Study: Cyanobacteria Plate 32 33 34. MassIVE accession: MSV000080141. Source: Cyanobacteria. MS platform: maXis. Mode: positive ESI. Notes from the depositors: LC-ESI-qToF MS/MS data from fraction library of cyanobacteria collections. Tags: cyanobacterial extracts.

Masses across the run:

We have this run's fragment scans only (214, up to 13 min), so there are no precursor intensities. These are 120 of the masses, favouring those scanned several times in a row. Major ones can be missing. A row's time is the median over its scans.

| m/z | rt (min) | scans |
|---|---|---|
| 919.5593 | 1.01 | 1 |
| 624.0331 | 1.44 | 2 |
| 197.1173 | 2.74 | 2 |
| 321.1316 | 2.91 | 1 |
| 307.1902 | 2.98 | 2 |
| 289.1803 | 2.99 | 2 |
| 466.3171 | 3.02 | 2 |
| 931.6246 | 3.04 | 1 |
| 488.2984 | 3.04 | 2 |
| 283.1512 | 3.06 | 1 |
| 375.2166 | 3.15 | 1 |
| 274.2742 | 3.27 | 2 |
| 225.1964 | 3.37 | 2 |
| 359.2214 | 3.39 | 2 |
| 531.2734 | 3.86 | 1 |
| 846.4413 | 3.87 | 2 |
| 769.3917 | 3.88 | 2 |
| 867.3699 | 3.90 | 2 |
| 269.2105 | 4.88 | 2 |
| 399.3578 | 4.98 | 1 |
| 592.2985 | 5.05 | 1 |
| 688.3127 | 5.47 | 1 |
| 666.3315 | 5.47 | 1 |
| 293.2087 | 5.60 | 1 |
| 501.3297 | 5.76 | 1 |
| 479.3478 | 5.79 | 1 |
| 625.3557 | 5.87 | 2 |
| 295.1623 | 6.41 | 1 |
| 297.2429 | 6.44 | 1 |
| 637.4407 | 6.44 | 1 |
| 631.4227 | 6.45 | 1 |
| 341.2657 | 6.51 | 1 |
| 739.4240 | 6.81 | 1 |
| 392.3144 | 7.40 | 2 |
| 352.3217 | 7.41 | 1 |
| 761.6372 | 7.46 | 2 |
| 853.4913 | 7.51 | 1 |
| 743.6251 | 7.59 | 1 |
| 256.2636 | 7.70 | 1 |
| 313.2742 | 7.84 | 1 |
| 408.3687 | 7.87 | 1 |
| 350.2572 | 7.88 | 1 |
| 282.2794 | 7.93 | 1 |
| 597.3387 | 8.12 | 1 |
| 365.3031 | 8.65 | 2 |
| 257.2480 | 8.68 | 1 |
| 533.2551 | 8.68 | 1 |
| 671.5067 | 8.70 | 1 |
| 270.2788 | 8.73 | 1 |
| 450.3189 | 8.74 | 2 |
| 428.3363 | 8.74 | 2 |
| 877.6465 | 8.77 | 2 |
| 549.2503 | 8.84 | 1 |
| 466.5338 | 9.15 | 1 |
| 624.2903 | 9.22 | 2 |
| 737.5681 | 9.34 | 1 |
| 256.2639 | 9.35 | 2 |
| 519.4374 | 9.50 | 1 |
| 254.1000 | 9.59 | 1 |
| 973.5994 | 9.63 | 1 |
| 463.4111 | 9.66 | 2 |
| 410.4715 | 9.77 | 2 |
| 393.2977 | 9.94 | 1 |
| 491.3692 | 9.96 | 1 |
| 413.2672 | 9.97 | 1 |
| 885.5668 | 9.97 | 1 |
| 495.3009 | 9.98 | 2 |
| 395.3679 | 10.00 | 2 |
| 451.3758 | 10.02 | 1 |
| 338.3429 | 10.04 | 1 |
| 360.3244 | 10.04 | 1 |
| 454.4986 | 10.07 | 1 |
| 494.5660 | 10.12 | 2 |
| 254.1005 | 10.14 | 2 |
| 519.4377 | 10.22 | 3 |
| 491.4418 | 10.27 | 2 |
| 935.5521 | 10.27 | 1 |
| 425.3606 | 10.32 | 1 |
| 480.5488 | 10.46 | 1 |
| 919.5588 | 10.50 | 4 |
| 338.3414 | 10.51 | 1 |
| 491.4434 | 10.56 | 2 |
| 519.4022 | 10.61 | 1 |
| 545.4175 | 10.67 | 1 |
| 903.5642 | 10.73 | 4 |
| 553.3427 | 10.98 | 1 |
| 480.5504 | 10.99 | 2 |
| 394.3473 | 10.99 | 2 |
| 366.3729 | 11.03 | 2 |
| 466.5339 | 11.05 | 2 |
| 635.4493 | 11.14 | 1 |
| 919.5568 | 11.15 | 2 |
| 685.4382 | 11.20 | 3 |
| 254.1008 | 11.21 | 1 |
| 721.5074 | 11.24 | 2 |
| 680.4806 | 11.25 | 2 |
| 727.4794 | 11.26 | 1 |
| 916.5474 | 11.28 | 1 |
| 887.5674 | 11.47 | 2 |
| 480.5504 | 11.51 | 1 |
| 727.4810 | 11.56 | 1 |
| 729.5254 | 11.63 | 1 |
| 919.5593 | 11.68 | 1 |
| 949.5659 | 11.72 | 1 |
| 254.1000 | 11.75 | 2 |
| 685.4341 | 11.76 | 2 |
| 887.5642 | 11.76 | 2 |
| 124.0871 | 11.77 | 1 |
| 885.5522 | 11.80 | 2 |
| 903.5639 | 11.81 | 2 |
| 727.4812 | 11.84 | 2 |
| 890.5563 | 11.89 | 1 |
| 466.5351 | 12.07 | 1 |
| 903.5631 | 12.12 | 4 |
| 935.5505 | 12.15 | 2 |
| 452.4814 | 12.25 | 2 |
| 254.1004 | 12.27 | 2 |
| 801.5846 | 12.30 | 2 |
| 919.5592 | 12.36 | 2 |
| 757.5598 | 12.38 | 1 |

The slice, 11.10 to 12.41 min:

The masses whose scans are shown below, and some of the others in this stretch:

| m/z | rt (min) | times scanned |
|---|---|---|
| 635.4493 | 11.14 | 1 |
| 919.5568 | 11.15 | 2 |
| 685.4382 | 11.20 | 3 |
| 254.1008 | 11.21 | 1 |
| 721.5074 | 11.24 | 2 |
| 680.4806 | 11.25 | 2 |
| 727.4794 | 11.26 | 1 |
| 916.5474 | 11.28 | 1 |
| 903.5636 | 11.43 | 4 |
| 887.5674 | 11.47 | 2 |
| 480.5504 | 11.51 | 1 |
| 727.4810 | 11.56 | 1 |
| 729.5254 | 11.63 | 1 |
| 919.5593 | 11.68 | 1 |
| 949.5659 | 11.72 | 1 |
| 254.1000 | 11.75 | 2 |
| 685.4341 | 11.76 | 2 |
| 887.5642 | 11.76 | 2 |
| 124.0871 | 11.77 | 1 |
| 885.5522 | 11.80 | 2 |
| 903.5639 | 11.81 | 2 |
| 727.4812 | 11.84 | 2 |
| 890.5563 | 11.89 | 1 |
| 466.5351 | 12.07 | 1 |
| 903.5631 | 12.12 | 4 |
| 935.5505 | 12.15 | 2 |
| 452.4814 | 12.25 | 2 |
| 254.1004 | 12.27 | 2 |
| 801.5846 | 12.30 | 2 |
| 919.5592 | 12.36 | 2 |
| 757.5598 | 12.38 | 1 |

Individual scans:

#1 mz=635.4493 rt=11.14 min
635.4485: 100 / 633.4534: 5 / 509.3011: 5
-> The ion is C35H64NaO8+. A better scan would help confirm this.

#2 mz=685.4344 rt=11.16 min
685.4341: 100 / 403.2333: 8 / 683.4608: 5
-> Ion formula probably C42H63NaO4P+. This ion alone may not settle the call.

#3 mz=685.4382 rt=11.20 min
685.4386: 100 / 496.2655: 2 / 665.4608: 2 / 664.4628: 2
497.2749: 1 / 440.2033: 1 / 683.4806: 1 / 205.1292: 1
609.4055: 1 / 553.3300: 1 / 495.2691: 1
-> Ion formula probably C42H63NaO4P+. This ion alone may not settle the call.

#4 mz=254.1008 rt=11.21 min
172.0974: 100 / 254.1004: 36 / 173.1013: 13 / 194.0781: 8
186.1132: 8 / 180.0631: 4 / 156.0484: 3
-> Ion C10H17NNaO5+, likely [M+Na]+ of C10H17NO5; structure open. Confidence 0.91. Class: Carboxylic acids and derivatives.
Assigned peaks:
172.0974 C8H14NO3+ (loss of C2H3NaO2)
186.1132 C9H16NO3+ (loss of CHNaO2)
194.0781 C8H13NNaO3+ (loss of C2H4O2)
254.1004 precursor
Possible structures for C10H17NO5 [M+Na]+ (probability):
2-[acetyl(2-acetyloxyethyl)amino]ethyl acetate, CC(=O)OCCN(CCOC(C)=O)C(C)=O 42%
(2-acetamido-3-acetyloxybutyl) acetate, CC(=O)NC(COC(C)=O)C(C)OC(C)=O 4%
CC(=O)OCC(COC(C)=O)N(C)C(C)=O (in silico) 3%
other 51%

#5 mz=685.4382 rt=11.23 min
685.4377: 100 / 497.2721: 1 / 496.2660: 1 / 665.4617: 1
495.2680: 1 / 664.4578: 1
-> Ion formula probably C42H63NaO4P+. This ion alone may not settle the call.

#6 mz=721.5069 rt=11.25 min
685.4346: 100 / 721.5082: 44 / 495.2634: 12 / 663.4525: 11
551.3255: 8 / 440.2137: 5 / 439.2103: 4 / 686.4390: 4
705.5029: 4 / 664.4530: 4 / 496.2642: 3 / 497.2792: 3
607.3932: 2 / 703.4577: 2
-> Ion formula probably C44H70N2O4P+. This ion alone may not settle the call. Some main peaks are unassigned, so the spectrum may be mixed.

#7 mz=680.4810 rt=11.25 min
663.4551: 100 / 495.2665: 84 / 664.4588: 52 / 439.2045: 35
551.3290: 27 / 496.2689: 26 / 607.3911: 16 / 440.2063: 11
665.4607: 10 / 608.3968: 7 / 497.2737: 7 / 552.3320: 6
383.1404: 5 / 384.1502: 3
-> Likely Tris(2,4-di-tert-butylphenyl)phosphate, CC(C)(C)c1ccc(OP(=O)(Oc2ccc(C(C)(C)C)cc2C(C)(C)C)Oc2ccc(C(C)(C)C)cc2C(C)(C)C)c(C(C)(C)C)c1 (C42H63O4P, [M+NH4]+). Confidence 0.78. Class: Organic phosphoric acids and derivatives.
Assigned peaks:
383.1404 C22H24O4P+
439.2045 C26H32O4P+
495.2665 C30H40O4P+
551.3290 C34H48O4P+
607.3911 C38H56O4P+ (loss of C4H11N)
663.4551 C42H64O4P+ (loss of NH3)
664.4588 C42H65O4P+•
Possible structures for C42H63O4P [M+NH4]+ (probability):
Tris(2,4-di-tert-butylphenyl)phosphate, CC(C)(C)c1ccc(OP(=O)(Oc2ccc(C(C)(C)C)cc2C(C)(C)C)Oc2ccc(C(C)(C)C)cc2C(C)(C)C)c(C(C)(C)C)c1 78%
other 22%

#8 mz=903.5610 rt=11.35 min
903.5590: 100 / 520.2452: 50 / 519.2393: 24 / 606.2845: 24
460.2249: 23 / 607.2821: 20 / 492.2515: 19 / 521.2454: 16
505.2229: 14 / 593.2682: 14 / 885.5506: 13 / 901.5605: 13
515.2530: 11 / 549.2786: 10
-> Tentatively C=Cc1c(C)c2cc3nc(c4c5nc(cc6[nH]c(cc1[nH]2)c(C)c6CC)C(C)=C5C(=O)OC4(O)C(=O)OC)C(CCC(=O)OCC=C(C)CCCC(C)CCCC(C)CCCC(C)C)C3C or a related isomer (C55H74N4O7, [M+H]+). A better scan would help confirm this. Confidence 0.54.
Assigned peaks:
521.2454 C33H33N2O4+
593.2682 C36H37N2O6+
606.2845 C38H40NO6+
607.2821 C37H39N2O6+
885.5506 C55H73N4O6+ (loss of H2O)
903.5590 precursor

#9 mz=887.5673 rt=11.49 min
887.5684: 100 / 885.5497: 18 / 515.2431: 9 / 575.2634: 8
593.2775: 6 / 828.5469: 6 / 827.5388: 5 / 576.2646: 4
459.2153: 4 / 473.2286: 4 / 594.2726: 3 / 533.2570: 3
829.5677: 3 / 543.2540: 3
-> Ion formula probably C55H75N4O6+. A better scan would help confirm this. Confidence 0.73.
Assigned peaks:
473.2286 C37H29+
533.2570 C33H33N4O3+
543.2540 C37H35O4+
575.2634 C35H35N4O4+
576.2646 C36H36N2O5+•
593.2775 C35H37N4O5+
594.2726 C36H38N2O6+•
827.5388 C54H71N2O5+ (loss of CH4N2O)
828.5469 C54H72N2O5+•
829.5677 C53H73N4O4+ (loss of C2H2O2)
887.5684 precursor

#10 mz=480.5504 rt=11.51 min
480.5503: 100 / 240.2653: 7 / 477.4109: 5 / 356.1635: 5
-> Ion formula probably C33H70N+.

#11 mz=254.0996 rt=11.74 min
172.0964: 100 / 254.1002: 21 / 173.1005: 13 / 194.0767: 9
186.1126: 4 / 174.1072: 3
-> Ion C10H17NNaO5+, likely [M+Na]+ of C10H17NO5; structure open. Confidence 0.91. Class: Carboxylic acids and derivatives.
Assigned peaks:
172.0964 C8H14NO3+ (loss of C2H3NaO2)
186.1126 C9H16NO3+ (loss of CHNaO2)
254.1002 precursor
Possible structures for C10H17NO5 [M+Na]+ (probability):
2-[acetyl(2-acetyloxyethyl)amino]ethyl acetate, CC(=O)OCCN(CCOC(C)=O)C(C)=O 42%
(2-acetamido-3-acetyloxybutyl) acetate, CC(=O)NC(COC(C)=O)C(C)OC(C)=O 4%
CC(=O)OCC(COC(C)=O)N(C)C(C)=O (in silico) 3%
other 51%

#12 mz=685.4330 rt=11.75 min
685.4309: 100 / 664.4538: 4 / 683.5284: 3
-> Ion formula probably C42H63NaO4P+. This ion alone may not settle the call.

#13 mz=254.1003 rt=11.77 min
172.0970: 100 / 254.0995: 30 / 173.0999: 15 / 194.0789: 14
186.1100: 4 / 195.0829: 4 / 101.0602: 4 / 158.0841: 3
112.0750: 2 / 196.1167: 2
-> Ion C10H17NNaO5+, likely [M+Na]+ of C10H17NO5; structure open. Confidence 0.91. Class: Carboxylic acids and derivatives.
Assigned peaks:
172.0970 C8H14NO3+ (loss of C2H3NaO2)
194.0789 C8H13NNaO3+ (loss of C2H4O2)
254.0995 precursor
Possible structures for C10H17NO5 [M+Na]+ (probability):
2-[acetyl(2-acetyloxyethyl)amino]ethyl acetate, CC(=O)OCCN(CCOC(C)=O)C(C)=O 42%
(2-acetamido-3-acetyloxybutyl) acetate, CC(=O)NC(COC(C)=O)C(C)OC(C)=O 4%
CC(=O)OCC(COC(C)=O)N(C)C(C)=O (in silico) 3%
other 51%

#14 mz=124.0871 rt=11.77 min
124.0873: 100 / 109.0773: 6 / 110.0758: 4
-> The ion is C6H10N3+. A better scan would help confirm this.

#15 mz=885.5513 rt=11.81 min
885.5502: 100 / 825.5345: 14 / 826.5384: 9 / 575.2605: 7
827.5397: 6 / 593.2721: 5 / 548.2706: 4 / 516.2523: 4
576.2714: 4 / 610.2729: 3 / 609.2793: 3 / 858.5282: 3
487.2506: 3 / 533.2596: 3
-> Ion formula probably C55H73N4O6+. The call may need more than this one scan. Confidence 0.51.
Assigned peaks:
548.2706 C40H36O2+•
576.2714 C37H38NO5+
593.2721 C35H37N4O5+
609.2793 C36H39N3O6+•
610.2729 C41H38O5+•
825.5345 C53H69N4O4+ (loss of C2H4O2)
827.5397 C54H71N2O5+ (loss of CH2N2O)
858.5282 C53H70N4O6+•
885.5502 precursor
Possible structures for C55H72N4O6 [M+H]+ (probability):
Pheophytin-b, C=Cc1c(C)c2cc3nc(c4c5[nH]c(cc6nc(cc1[nH]2)C(C=O)=C6CC)c(C)c5C(=O)C4C(=O)OC)C(CCC(=O)OCC=C(C)CCCC(C)CCCC(C)CCCC(C)C)C3C 8%
C=CC1=C(C)C2=NC1=CC1=NC(=CC3=NC4=C(C5=NC(=C2)C(C)C5CCC(=O)OCC=C(C)CCCC(C)CCCC(C)CCCC(C)C)C(O)(C(=O)OC)C(=O)C4=C3C)C(CC)=C1C 4%
CCC1=C(C)c2cc3[nH]c(cc4nc(c5c6[nH]c(cc1n2)c(C)c6C(O)=C5C(=O)OC)C(CCC(=O)OCC=C(C)CCCC(C)CCCC(C)CCCC(C)C)=C4C)c(C)c3C(C)=O 3%
other 85%

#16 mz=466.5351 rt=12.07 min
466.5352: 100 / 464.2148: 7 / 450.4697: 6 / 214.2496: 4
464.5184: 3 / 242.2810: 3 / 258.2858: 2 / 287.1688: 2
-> Ion formula probably C32H68N+.

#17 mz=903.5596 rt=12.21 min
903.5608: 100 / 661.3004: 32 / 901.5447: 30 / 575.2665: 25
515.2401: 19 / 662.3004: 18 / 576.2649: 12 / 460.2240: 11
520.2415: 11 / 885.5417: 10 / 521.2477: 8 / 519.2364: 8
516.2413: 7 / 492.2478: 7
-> Ion formula probably C55H75N4O7+. A better scan would help confirm this. Confidence 0.76.
Assigned peaks:
492.2478 C28H34N3O5+
515.2401 C32H35O6+
520.2415 C29H34N3O6+
575.2665 C35H35N4O4+
576.2649 C36H36N2O5+•
661.3004 C39H41N4O6+
662.3004 C40H42N2O7+•
903.5608 precursor
Possible structures for C55H74N4O7 [M+H]+ (probability):
C=Cc1c(C)c2cc3nc(c4c5nc(cc6[nH]c(cc1[nH]2)c(C)c6CC)C(C)=C5C(=O)OC4(O)C(=O)OC)C(CCC(=O)OCC=C(C)CCCC(C)CCCC(C)CCCC(C)C)C3C 16%
other 84%

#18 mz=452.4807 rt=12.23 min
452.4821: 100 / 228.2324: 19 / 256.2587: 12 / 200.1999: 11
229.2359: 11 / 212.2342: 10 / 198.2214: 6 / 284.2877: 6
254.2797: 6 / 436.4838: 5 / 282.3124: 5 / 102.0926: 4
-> Ion C30H62NO+, likely [M+H]+ of C30H61NO; structure open.

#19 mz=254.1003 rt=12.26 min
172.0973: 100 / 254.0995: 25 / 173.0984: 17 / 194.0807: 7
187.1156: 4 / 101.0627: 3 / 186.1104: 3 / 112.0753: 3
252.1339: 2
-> Ion C10H17NNaO5+, likely [M+Na]+ of C10H17NO5; structure open. Confidence 0.91. Class: Carboxylic acids and derivatives.
Assigned peaks:
172.0973 C8H14NO3+ (loss of C2H3NaO2)
194.0807 C10H12NO3+
254.0995 precursor
Possible structures for C10H17NO5 [M+Na]+ (probability):
2-[acetyl(2-acetyloxyethyl)amino]ethyl acetate, CC(=O)OCCN(CCOC(C)=O)C(C)=O 42%
(2-acetamido-3-acetyloxybutyl) acetate, CC(=O)NC(COC(C)=O)C(C)OC(C)=O 4%
CC(=O)OCC(COC(C)=O)N(C)C(C)=O (in silico) 3%
other 51%

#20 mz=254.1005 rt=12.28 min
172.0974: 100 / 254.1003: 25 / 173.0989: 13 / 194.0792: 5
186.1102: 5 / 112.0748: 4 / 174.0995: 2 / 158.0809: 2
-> Ion C10H17NNaO5+, likely [M+Na]+ of C10H17NO5; structure open. Confidence 0.91. Class: Carboxylic acids and derivatives.
Assigned peaks:
172.0974 C8H14NO3+ (loss of C2H3NaO2)
194.0792 C8H13NNaO3+ (loss of C2H4O2)
254.1003 precursor
Possible structures for C10H17NO5 [M+Na]+ (probability):
2-[acetyl(2-acetyloxyethyl)amino]ethyl acetate, CC(=O)OCCN(CCOC(C)=O)C(C)=O 42%
(2-acetamido-3-acetyloxybutyl) acetate, CC(=O)NC(COC(C)=O)C(C)OC(C)=O 4%
CC(=O)OCC(COC(C)=O)N(C)C(C)=O (in silico) 3%
other 51%

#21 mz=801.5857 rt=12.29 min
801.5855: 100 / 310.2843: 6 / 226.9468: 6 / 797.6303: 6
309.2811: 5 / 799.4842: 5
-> Ion formula probably C46H82NaO9+. This ion alone may not settle the call.

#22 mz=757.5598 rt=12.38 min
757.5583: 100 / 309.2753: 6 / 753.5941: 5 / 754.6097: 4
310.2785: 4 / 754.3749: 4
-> The ion is C44H78NaO8+. This ion alone may not settle the call.

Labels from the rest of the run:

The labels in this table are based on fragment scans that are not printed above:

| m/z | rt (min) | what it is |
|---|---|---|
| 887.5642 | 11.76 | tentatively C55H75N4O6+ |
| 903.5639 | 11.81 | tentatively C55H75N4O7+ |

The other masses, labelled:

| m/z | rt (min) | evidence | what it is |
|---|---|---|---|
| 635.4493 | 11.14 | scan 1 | probably C35H64NaO8+ |
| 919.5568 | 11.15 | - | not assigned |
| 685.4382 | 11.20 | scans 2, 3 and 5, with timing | probably [M+Na]+ of the molecule that gives 680.4806 (likely Tris(2,4-di-tert-butylphenyl)phosphate), usually a lab contaminant |
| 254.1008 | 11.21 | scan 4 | probably C10H17NO5 [M+Na]+ |
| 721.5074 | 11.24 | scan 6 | tentatively C44H70N2O4P+ (the spectrum may be mixed) |
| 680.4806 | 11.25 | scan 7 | likely Tris(2,4-di-tert-butylphenyl)phosphate, C42H63O4P [M+NH4]+, usually a lab contaminant |
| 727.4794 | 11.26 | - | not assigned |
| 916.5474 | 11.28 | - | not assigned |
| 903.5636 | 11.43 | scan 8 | tentatively C=Cc1c(C)c2cc3nc(c4c5nc(cc6[nH]c(cc1[nH]2)c(C)c6CC)C(C)=C5C(=O)OC4(O)C(=O)OC)C(CCC(=O)OCC=C(C)CCCC(C)CCCC(C)CCCC(C)C)C3C or an isomer, C55H74N4O7 [M+H]+ |
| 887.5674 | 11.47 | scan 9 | tentatively C55H75N4O6+ |
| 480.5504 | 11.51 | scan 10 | tentatively C33H70N+ |
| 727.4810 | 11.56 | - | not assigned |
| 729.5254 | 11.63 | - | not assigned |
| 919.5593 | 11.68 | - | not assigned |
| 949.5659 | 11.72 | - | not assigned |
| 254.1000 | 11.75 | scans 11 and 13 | probably C10H17NO5 [M+Na]+ |
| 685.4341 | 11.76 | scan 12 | tentatively C42H63NaO4P+ |
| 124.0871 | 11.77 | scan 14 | probably C6H10N3+ |
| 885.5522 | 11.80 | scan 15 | tentatively C55H73N4O6+ |
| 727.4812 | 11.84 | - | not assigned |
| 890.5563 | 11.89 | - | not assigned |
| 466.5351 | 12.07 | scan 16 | tentatively C32H68N+ |
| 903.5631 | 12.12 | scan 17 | tentatively C55H75N4O7+ |
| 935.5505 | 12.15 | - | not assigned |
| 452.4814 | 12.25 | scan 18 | probably C30H61NO [M+H]+ |
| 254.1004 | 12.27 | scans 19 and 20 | probably C10H17NO5 [M+Na]+ |
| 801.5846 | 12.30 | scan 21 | tentatively C46H82NaO9+ |
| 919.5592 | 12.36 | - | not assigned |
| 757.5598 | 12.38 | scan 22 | probably C44H78NaO8+ |

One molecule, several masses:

- At 11.25 min, 2 masses probably come from one molecule, likely Tris(2,4-di-tert-butylphenyl)phosphate (C42H63O4P), usually a lab contaminant: 680.4806 [M+NH4]+ and 685.4382 [M+Na]+.